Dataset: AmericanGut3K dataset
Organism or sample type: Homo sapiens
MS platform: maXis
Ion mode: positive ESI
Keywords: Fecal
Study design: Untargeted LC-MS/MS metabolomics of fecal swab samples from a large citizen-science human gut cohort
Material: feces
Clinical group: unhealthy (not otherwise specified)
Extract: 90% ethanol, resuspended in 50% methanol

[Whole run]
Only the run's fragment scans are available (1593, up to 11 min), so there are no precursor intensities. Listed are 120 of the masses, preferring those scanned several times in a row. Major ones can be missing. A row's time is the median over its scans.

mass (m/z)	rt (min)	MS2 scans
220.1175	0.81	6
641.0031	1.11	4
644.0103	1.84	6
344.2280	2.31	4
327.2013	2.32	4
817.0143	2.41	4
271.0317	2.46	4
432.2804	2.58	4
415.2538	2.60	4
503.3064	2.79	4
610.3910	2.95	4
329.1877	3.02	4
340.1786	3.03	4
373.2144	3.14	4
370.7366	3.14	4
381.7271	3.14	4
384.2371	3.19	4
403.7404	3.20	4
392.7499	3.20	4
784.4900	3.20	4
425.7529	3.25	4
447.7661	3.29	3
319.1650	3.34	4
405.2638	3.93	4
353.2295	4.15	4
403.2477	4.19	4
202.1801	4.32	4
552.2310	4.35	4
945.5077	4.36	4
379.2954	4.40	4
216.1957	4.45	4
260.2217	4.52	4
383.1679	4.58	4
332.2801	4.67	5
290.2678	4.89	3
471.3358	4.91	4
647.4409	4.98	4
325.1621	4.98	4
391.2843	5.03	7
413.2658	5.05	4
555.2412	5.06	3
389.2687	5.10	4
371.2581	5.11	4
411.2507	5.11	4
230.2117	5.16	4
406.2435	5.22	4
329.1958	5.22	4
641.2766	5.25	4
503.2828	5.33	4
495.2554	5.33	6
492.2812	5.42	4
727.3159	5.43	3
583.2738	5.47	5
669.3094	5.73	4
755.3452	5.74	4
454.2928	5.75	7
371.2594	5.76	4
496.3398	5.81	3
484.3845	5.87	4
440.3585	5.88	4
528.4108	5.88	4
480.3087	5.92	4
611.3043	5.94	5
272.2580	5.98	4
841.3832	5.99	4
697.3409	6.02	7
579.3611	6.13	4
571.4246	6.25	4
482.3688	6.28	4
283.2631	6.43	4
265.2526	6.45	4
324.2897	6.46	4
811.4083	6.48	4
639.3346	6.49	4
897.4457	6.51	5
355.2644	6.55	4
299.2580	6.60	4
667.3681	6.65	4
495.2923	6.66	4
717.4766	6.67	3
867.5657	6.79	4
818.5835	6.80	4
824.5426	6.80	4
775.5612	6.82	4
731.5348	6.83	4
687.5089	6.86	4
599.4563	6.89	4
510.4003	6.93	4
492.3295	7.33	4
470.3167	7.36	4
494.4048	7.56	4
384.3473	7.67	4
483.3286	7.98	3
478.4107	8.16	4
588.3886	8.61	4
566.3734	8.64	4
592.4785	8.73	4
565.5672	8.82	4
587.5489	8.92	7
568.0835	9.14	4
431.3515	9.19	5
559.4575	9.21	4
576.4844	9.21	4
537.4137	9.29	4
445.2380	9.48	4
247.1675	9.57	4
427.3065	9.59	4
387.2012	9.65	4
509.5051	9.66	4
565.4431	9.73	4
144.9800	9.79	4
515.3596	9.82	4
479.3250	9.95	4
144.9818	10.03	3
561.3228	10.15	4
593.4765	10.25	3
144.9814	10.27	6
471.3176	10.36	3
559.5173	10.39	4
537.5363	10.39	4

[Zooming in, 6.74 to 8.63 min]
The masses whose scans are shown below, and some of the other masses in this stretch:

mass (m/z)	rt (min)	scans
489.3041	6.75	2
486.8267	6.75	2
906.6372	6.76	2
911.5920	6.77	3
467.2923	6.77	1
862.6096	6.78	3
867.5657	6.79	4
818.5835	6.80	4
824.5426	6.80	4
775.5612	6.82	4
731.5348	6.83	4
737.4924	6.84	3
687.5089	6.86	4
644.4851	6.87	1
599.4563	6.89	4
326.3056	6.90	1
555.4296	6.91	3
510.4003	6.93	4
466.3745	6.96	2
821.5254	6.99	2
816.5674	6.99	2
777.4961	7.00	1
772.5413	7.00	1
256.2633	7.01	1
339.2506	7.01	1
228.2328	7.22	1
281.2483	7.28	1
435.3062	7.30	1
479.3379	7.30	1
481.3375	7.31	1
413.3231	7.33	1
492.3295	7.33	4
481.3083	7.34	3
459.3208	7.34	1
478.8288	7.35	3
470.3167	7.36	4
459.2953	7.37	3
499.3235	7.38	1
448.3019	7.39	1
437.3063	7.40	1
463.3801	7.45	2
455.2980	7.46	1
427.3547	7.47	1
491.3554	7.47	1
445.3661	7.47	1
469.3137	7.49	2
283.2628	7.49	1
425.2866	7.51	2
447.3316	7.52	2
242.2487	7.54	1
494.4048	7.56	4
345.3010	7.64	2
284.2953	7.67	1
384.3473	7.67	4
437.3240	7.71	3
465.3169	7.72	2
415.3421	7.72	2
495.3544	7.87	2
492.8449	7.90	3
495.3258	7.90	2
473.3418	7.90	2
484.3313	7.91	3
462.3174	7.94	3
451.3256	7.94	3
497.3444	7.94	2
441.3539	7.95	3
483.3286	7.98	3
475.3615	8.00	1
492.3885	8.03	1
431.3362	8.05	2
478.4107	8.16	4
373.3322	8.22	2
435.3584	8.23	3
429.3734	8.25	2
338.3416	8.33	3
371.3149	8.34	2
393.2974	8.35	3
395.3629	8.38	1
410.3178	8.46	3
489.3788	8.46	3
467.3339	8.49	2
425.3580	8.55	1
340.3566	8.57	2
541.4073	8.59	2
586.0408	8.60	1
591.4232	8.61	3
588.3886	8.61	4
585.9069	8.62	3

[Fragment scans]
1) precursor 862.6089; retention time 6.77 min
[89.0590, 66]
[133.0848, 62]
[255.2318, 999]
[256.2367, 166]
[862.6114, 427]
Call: [M+NH4]+ of C42H84O16; probably CCCCCCCCCCCCCC(=O)OCCOCCOCCOCCOCCOCCOCCOCCOCCOCCOCCOCCOCCOCCO or a near isomer.
Peak formulas, by exact mass:
862.6114 = C42H88NO16+ (precursor)
255.2318 = C16H31O2+
133.0848 = C6H13O3+
89.0590 = C4H9O2+

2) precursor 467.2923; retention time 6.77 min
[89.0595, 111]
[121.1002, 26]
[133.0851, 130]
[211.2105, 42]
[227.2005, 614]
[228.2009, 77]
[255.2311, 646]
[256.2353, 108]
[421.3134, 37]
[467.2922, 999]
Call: [M+Na]+ of C31H40O2; best candidate, uncertain: Menaquinone-4, CC(C)=CCCC(C)=CCCC(C)=CCCC(C)=CCC1=C(C)C(=O)c2ccccc2C1=O. A better scan would help confirm this.
Chance of each structure for C31H40O2 [M+Na]+:
Menaquinone-4, CC(C)=CCCC(C)=CCCC(C)=CCCC(C)=CCC1=C(C)C(=O)c2ccccc2C1=O (53%)
something else (47%)
Peak formulas, by exact mass:
467.2922 = C31H40NaO2+ (precursor)
255.2311 = C16H31O2+
227.2005 = C14H27O2+

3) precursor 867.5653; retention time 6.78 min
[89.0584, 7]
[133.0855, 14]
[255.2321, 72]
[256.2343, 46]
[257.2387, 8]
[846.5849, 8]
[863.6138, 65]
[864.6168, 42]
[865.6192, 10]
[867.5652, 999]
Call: Elutes with scan 1, and together they fit one molecule, C42H84O16, as [M+NH4]+ there and [M+Na]+ here. The ion is then C42H84NaO16+.

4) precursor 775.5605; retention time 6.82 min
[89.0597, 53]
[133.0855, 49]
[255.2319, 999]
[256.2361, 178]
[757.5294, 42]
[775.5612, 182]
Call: Best ion formula, uncertain: C39H81O14+. What was isolated is the M+2 isotope of that ion.

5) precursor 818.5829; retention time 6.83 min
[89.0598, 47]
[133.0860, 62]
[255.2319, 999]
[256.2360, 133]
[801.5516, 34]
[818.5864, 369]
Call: [M+NH4]+ of C40H80O15; probably CCCCCCCCCCCCCC(=O)OCCOCCOCCOCCOCCOCCOCCOCCOCCOCCOCCOCCOCCO or a near isomer.
Peak formulas, by exact mass:
818.5864 = C40H84NO15+ (precursor)
255.2319 = C16H31O2+
133.0860 = C6H13O3+
89.0598 = C4H9O2+

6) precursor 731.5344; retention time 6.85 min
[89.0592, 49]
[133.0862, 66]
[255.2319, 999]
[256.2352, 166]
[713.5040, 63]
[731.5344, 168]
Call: Best ion formula, uncertain: C37H77O13+. What was isolated is the M+2 isotope of that ion.

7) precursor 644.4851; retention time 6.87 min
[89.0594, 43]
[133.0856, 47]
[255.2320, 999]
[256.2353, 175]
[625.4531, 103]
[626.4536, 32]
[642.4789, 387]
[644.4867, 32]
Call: Best ion formula, uncertain: C34H71KNO7+. This ion alone may not settle the call.
Peak formulas, by exact mass:
644.4867 = C34H71KNO7+ (precursor)
255.2320 = C16H31O2+

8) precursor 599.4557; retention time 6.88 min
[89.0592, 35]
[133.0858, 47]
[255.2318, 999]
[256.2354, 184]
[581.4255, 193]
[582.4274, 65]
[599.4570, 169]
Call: Best ion formula, uncertain: C31H65O10+. What was isolated is the M+2 isotope of that ion.

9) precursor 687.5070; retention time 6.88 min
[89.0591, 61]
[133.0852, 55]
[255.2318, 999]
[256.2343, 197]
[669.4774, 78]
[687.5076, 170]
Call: C35H73O12+; most likely C35H72O12 as [M+H]+. No structure assigned. Likely class: Organooxygen compounds. What was isolated is the M+2 isotope of that ion.

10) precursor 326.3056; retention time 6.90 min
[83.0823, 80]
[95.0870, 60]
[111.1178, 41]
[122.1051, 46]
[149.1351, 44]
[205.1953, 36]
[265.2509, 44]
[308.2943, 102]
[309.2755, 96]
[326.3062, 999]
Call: A weak lead: NAE 18:1, C20H39NO2, [M+H]+.

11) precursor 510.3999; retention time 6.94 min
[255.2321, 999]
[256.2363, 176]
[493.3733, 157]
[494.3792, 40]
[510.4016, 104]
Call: Tentatively CCCCCCCCCCCCCC(=O)OCCOCCOCCOCCOCCOCCO or a related isomer (C26H52O8, [M+NH4]+). Likely class: Fatty Acyls.
Peak formulas, by exact mass:
510.4016 = C26H56NO8+ (precursor)
493.3733 = C26H53O8+ loss of NH3
255.2321 = C16H31O2+

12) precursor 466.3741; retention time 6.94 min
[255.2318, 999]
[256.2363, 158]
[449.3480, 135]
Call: Tentatively CCCCCCCCCCCCCC(=O)OCCOCCOCCOCCOCCO or a related isomer (C24H48O7, [M+NH4]+).
Peak formulas, by exact mass:
449.3480 = C24H49O7+ loss of NH3
255.2318 = C16H31O2+

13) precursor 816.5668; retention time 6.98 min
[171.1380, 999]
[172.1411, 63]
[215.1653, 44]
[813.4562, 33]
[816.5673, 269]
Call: Tentatively CCCCCCCC(=O)OCCOCCOCCOCCOCCOCCOCCOCCOCCOCCOCCOCCOC(=O)CCCCCCC or a related isomer (C40H78O15, [M+NH4]+). A better scan would help confirm this.
Chance of each structure for C40H78O15 [M+NH4]+:
CCCCCCCC(=O)OCCOCCOCCOCCOCCOCCOCCOCCOCCOCCOCCOCCOC(=O)CCCCCCC (39%)
CCCCCCCCCC(=O)OCCOCCOCCOCCOCCOCCOCCOCCOCCOCCOCCOCCOC(=O)CCCCC (10%)
CCCCC(CC)C(=O)OCCOCCOCCOCCOCCOCCOCCOCCOCCOCCOCCOCCOC(=O)C(CC)CCCC (10%)
CCCCCCCC(=O)OCCOCCOCCOCCOCCOCCOCCOCCOCCOCCOCCOCCOC(=O)C(CC)CCCC (8%)
something else (33%)
Peak formulas, by exact mass:
816.5673 = C40H82NO15+ (precursor)
171.1380 = C10H19O2+

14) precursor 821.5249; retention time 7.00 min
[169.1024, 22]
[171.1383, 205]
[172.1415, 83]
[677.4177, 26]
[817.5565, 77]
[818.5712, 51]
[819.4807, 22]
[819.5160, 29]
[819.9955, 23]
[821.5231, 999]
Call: Comes out with scan 13, and the two masses fit one molecule, C40H78O15, as [M+NH4]+ there and [M+Na]+ here. That would make the ion C40H78NaO15+.

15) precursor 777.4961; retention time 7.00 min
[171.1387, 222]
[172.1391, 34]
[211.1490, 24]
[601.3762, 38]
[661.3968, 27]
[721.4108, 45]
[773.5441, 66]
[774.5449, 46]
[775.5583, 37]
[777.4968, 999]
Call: Best ion formula, uncertain: C38H74NaO14+. A better scan would help confirm this.

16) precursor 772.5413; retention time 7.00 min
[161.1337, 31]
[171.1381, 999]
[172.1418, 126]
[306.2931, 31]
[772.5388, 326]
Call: Tentatively CCCCCCCC(=O)OCCOCCOCCOCCOCCOCCOCCOCCOCCOCCOCCOC(=O)CCCCCCC or a related isomer (C38H74O14, [M+NH4]+). A better scan would help confirm this.
Chance of each structure for C38H74O14 [M+NH4]+:
CCCCCCCC(=O)OCCOCCOCCOCCOCCOCCOCCOCCOCCOCCOCCOC(=O)CCCCCCC (23%)
CCCCCCCCCC(=O)OCCOCCOCCOCCOCCOCCOCCOCCOCCOCCOCCOC(=O)CCCCC (19%)
CCCCCCCC(=O)OCCOCCOCCOCCOCCOCCOCCOCCOCCOCCOCCOC(=O)C(CC)CCCC (11%)
CCCCC(CC)C(=O)OCCOCCOCCOCCOCCOCCOCCOCCOCCOCCOCCOC(=O)C(CC)CCCC (4%)
something else (43%)
Peak formulas, by exact mass:
772.5388 = C38H78NO14+ (precursor)
171.1381 = C10H19O2+

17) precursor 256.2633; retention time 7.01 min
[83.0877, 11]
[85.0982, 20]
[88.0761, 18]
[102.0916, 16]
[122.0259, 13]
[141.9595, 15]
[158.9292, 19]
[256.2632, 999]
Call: C16H34NO+; most likely C16H33NO as [M+H]+. No structure assigned.

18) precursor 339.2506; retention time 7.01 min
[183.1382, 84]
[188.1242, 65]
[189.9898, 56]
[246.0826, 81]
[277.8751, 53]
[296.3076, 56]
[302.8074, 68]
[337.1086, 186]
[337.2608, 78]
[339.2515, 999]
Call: Best ion formula, uncertain: C18H36NaO4+. A better scan would help confirm this.

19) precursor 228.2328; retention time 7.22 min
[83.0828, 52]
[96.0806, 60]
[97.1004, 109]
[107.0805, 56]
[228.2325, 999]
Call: C14H30NO+; most likely C14H29NO as [M+H]+. No structure assigned.
Chance of each structure for C14H29NO [M+H]+:
2-ethyl-4,4,6-trimethyl-2-pentan-2-yl-1,3-oxazinane, CCCC(C)C1(CC)NC(C)(C)CC(C)O1 (18%)
2-(2,2-dimethyl-4-pentyltetrahydro-2H-pyran-4-yl)ethanamine, CCCCCC1(CCN)CCOC(C)(C)C1 (5%)
2-[2,2-dimethyl-4-(3-methylbutyl)oxan-4-yl]ethanamine, CC(C)CCC1(CCN)CCOC(C)(C)C1 (4%)
something else (73%)
Peak formulas, by exact mass:
228.2325 = C14H30NO+ (precursor)
97.1004 = C7H13+
96.0806 = C6H10N+

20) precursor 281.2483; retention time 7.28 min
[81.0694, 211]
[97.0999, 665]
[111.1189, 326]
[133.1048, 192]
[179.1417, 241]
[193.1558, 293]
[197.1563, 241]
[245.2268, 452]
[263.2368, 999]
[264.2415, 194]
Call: The ion is C18H33O2+. A better scan would help confirm this.

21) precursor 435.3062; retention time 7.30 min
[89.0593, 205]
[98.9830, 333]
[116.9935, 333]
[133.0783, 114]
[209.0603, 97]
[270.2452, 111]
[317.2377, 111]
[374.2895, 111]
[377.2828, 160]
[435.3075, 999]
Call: Best ion formula, uncertain: C24H44NaO5+. This ion alone may not settle the call.

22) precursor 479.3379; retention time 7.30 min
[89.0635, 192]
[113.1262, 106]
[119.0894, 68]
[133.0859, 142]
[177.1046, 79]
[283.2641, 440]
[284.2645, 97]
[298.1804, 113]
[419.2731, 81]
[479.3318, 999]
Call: Small ions: 133.0859 C6H13O3+. No confident formula. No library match.

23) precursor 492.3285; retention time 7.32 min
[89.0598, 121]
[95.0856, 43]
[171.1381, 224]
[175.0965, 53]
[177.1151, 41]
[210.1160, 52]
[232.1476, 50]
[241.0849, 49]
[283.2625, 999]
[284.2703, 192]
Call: Best ion formula, uncertain: C28H46NO6+. A better scan would help confirm this.
Peak formulas, by exact mass:
283.2625 = C18H35O2+
241.0849 = C15H13O3+
175.0965 = C8H15O4+
171.1381 = C10H19O2+
95.0856 = C7H11+

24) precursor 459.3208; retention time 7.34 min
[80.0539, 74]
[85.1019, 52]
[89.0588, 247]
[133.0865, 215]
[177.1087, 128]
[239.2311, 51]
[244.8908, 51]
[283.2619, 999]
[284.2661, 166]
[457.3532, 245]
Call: Best ion formula, uncertain: C27H43N2O4+. A better scan would help confirm this.
Peak formulas, by exact mass:
283.2619 = C18H35O2+
85.1019 = C6H13+

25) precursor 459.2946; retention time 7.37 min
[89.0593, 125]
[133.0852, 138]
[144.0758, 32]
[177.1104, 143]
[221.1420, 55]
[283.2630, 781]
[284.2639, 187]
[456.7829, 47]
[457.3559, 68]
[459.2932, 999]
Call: Best ion formula, uncertain: C24H43O8+. A better scan would help confirm this.
Peak formulas, by exact mass:
459.2932 = C24H43O8+ (precursor)
283.2630 = C18H35O2+
133.0852 = C6H13O3+
89.0593 = C4H9O2+

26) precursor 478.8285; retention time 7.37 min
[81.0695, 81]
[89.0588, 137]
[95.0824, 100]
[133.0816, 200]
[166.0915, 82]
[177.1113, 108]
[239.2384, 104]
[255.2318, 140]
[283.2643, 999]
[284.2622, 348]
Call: Small ions: 89.0588 C4H9O2+, 81.0695 C6H9+. No confident formula. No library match.

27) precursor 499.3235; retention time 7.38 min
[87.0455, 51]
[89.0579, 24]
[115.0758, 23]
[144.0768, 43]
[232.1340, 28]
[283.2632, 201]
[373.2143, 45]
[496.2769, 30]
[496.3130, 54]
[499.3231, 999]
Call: Small ions: 115.0758 C6H11O2+. No confident formula. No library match.

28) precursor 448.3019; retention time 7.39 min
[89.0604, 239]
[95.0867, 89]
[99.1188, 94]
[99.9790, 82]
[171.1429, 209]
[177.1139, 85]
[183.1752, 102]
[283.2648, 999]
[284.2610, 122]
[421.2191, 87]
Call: Small ions: 89.0604 C4H9O2+. No confident formula. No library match.

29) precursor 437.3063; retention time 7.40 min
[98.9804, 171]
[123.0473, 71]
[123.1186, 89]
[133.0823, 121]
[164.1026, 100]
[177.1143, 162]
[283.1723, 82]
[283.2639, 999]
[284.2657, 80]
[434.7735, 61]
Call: No confident formula. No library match.

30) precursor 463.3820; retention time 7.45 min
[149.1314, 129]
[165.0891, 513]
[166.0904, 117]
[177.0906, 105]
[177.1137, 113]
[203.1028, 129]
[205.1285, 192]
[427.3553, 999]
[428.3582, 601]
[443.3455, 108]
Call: Small ions: 149.1314 C11H17+. No confident formula. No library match.

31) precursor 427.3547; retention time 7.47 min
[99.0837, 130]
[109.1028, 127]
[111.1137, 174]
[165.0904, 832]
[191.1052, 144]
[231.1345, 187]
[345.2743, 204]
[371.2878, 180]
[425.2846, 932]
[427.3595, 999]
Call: No confident formula. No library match.

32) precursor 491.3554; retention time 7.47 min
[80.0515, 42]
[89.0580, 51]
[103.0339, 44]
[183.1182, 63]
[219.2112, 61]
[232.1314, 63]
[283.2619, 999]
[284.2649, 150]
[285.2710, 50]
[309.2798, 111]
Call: Tentatively CCCCCCCCCCCCCCCC(=O)OCCOCCOCCOCCOCC(=O)O or a related isomer (C26H50O8, [M+H]+). A better scan would help confirm this.
Peak formulas, by exact mass:
309.2798 = C20H37O2+
283.2619 = C18H35O2+
219.2112 = C16H27+

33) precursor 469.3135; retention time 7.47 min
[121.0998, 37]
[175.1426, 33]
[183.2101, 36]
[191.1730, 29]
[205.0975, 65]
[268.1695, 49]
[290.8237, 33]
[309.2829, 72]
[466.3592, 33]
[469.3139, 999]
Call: Best ion formula, uncertain: C26H45O7+. A better scan would help confirm this.

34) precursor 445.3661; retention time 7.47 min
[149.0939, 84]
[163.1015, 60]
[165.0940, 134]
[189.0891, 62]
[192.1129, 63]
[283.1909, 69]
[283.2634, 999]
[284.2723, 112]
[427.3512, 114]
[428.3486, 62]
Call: The ion is C29H49O3+. A better scan would help confirm this.
Peak formulas, by exact mass:
283.2634 = C18H35O2+

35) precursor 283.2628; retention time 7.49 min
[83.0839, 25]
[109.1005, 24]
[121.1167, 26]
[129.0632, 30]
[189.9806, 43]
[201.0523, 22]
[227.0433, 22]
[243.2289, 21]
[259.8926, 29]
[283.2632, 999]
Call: Best ion formula, uncertain: C18H35O2+.

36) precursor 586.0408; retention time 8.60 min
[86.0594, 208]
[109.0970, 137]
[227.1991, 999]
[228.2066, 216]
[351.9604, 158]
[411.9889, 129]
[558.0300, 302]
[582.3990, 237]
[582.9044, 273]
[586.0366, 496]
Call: Small ions: 86.0594 C4H8NO+. No confident formula. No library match.

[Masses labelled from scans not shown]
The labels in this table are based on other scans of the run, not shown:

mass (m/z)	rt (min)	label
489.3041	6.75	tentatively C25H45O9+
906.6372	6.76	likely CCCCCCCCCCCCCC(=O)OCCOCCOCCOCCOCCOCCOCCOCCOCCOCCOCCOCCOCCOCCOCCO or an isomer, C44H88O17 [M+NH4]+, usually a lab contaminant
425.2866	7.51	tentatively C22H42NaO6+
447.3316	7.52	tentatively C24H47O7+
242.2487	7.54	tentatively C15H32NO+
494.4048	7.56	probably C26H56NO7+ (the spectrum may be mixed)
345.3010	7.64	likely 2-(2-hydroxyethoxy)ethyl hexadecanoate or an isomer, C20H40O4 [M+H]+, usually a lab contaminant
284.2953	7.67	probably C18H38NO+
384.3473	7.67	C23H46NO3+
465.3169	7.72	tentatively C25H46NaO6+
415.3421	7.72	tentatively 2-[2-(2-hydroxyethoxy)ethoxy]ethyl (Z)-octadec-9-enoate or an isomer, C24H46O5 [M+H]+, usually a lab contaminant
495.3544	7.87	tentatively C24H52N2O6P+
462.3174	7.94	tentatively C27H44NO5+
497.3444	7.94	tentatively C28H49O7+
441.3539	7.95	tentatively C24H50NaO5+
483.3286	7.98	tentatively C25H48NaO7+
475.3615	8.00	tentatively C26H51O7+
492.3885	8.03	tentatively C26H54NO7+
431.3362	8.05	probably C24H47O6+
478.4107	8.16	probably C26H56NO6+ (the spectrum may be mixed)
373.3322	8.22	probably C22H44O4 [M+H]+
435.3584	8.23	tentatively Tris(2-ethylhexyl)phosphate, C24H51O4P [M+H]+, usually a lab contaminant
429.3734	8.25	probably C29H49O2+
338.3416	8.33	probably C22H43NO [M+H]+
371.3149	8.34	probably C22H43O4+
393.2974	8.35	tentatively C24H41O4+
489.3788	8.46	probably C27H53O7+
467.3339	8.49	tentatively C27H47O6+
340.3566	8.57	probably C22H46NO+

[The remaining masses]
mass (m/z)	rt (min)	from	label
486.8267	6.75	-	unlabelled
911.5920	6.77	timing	probably [M+Na]+ of the molecule that gives 906.6372 (C44H88O17), usually a lab contaminant
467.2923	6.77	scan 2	tentatively Menaquinone-4, C31H40O2 [M+Na]+
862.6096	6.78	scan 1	likely CCCCCCCCCCCCCC(=O)OCCOCCOCCOCCOCCOCCOCCOCCOCCOCCOCCOCCOCCOCCO or an isomer, C42H84O16 [M+NH4]+, usually a lab contaminant
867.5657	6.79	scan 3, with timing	probably [M+Na]+ of the molecule that gives 862.6096 (C42H84O16), usually a lab contaminant
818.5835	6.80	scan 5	likely CCCCCCCCCCCCCC(=O)OCCOCCOCCOCCOCCOCCOCCOCCOCCOCCOCCOCCOCCO or an isomer, C40H80O15 [M+NH4]+, usually a lab contaminant
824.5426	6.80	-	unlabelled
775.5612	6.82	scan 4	perhaps an isotope peak of C39H81O14+
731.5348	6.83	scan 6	perhaps an isotope peak of C37H77O13+
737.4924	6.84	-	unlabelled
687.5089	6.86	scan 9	perhaps an isotope peak of C35H73O12+
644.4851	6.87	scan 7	tentatively C34H71KNO7+
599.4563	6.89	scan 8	perhaps an isotope peak of C31H65O10+
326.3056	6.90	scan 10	tentatively NAE 18:1, C20H39NO2 [M+H]+
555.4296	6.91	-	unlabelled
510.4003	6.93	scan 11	tentatively CCCCCCCCCCCCCC(=O)OCCOCCOCCOCCOCCOCCO or an isomer, C26H52O8 [M+NH4]+, usually a lab contaminant
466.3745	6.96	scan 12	tentatively CCCCCCCCCCCCCC(=O)OCCOCCOCCOCCOCCO or an isomer, C24H48O7 [M+NH4]+, usually a lab contaminant
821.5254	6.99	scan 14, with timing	probably [M+Na]+ of the molecule that gives 816.5674 (C40H78O15), usually a lab contaminant
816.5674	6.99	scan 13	tentatively CCCCCCCC(=O)OCCOCCOCCOCCOCCOCCOCCOCCOCCOCCOCCOCCOC(=O)CCCCCCC or an isomer, C40H78O15 [M+NH4]+, usually a lab contaminant
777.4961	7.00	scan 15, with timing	probably [M+Na]+ of the molecule that gives 772.5413 (C38H74O14), usually a lab contaminant
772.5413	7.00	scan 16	tentatively CCCCCCCC(=O)OCCOCCOCCOCCOCCOCCOCCOCCOCCOCCOCCOC(=O)CCCCCCC or an isomer, C38H74O14 [M+NH4]+, usually a lab contaminant
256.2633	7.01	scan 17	probably C16H33NO [M+H]+
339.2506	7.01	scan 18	tentatively C18H36NaO4+
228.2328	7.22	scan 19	probably C14H29NO [M+H]+
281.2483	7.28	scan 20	probably C18H33O2+
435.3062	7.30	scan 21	tentatively C24H44NaO5+
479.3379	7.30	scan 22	unlabelled
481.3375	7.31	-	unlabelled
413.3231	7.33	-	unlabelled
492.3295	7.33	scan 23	tentatively C28H46NO6+
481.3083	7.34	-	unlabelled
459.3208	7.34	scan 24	tentatively C27H43N2O4+
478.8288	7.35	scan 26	unlabelled
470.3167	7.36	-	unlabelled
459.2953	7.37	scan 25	tentatively C24H43O8+
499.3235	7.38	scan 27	unlabelled
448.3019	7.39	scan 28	unlabelled
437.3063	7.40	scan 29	unlabelled
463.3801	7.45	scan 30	unlabelled
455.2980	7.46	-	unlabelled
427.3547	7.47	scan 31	unlabelled
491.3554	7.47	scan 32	tentatively CCCCCCCCCCCCCCCC(=O)OCCOCCOCCOCCOCC(=O)O or an isomer, C26H50O8 [M+H]+, usually a lab contaminant
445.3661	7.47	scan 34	probably C29H49O3+
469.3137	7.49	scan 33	tentatively C26H45O7+
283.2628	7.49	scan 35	tentatively C18H35O2+
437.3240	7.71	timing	probably [M+Na]+ of the molecule that gives 415.3421 (C24H46O5), usually a lab contaminant
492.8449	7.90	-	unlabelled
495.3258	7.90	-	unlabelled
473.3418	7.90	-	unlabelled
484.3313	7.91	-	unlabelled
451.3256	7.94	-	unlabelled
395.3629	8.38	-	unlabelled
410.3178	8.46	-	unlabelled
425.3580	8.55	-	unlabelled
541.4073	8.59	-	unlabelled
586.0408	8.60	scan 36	unlabelled
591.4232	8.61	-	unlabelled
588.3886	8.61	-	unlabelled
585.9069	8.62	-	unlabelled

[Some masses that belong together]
- At 6.76 min, 2 masses probably come from one molecule, likely CCCCCCCCCCCCCC(=O)OCCOCCOCCOCCOCCOCCOCCOCCOCCOCCOCCOCCOCCOCCOCCO or an isomer (C44H88O17), usually a lab contaminant: 906.6372 [M+NH4]+ and 911.5920 [M+Na]+.
- At 6.78 min, 2 masses probably come from one molecule, likely CCCCCCCCCCCCCC(=O)OCCOCCOCCOCCOCCOCCOCCOCCOCCOCCOCCOCCOCCOCCO or an isomer (C42H84O16), usually a lab contaminant: 862.6096 [M+NH4]+ and 867.5657 [M+Na]+.
- At 6.99 min, 2 masses probably come from one molecule, tentatively CCCCCCCC(=O)OCCOCCOCCOCCOCCOCCOCCOCCOCCOCCOCCOCCOC(=O)CCCCCCC or an isomer (C40H78O15), usually a lab contaminant: 816.5674 [M+NH4]+ and 821.5254 [M+Na]+.
- At 7.00 min, 2 masses probably come from one molecule, tentatively CCCCCCCC(=O)OCCOCCOCCOCCOCCOCCOCCOCCOCCOCCOCCOC(=O)CCCCCCC or an isomer (C38H74O14), usually a lab contaminant: 772.5413 [M+NH4]+ and 777.4961 [M+Na]+.
- At 7.72 min, 2 masses probably come from one molecule, tentatively 2-[2-(2-hydroxyethoxy)ethoxy]ethyl (Z)-octadec-9-enoate or an isomer (C24H46O5), usually a lab contaminant: 415.3421 [M+H]+ and 437.3240 [M+Na]+.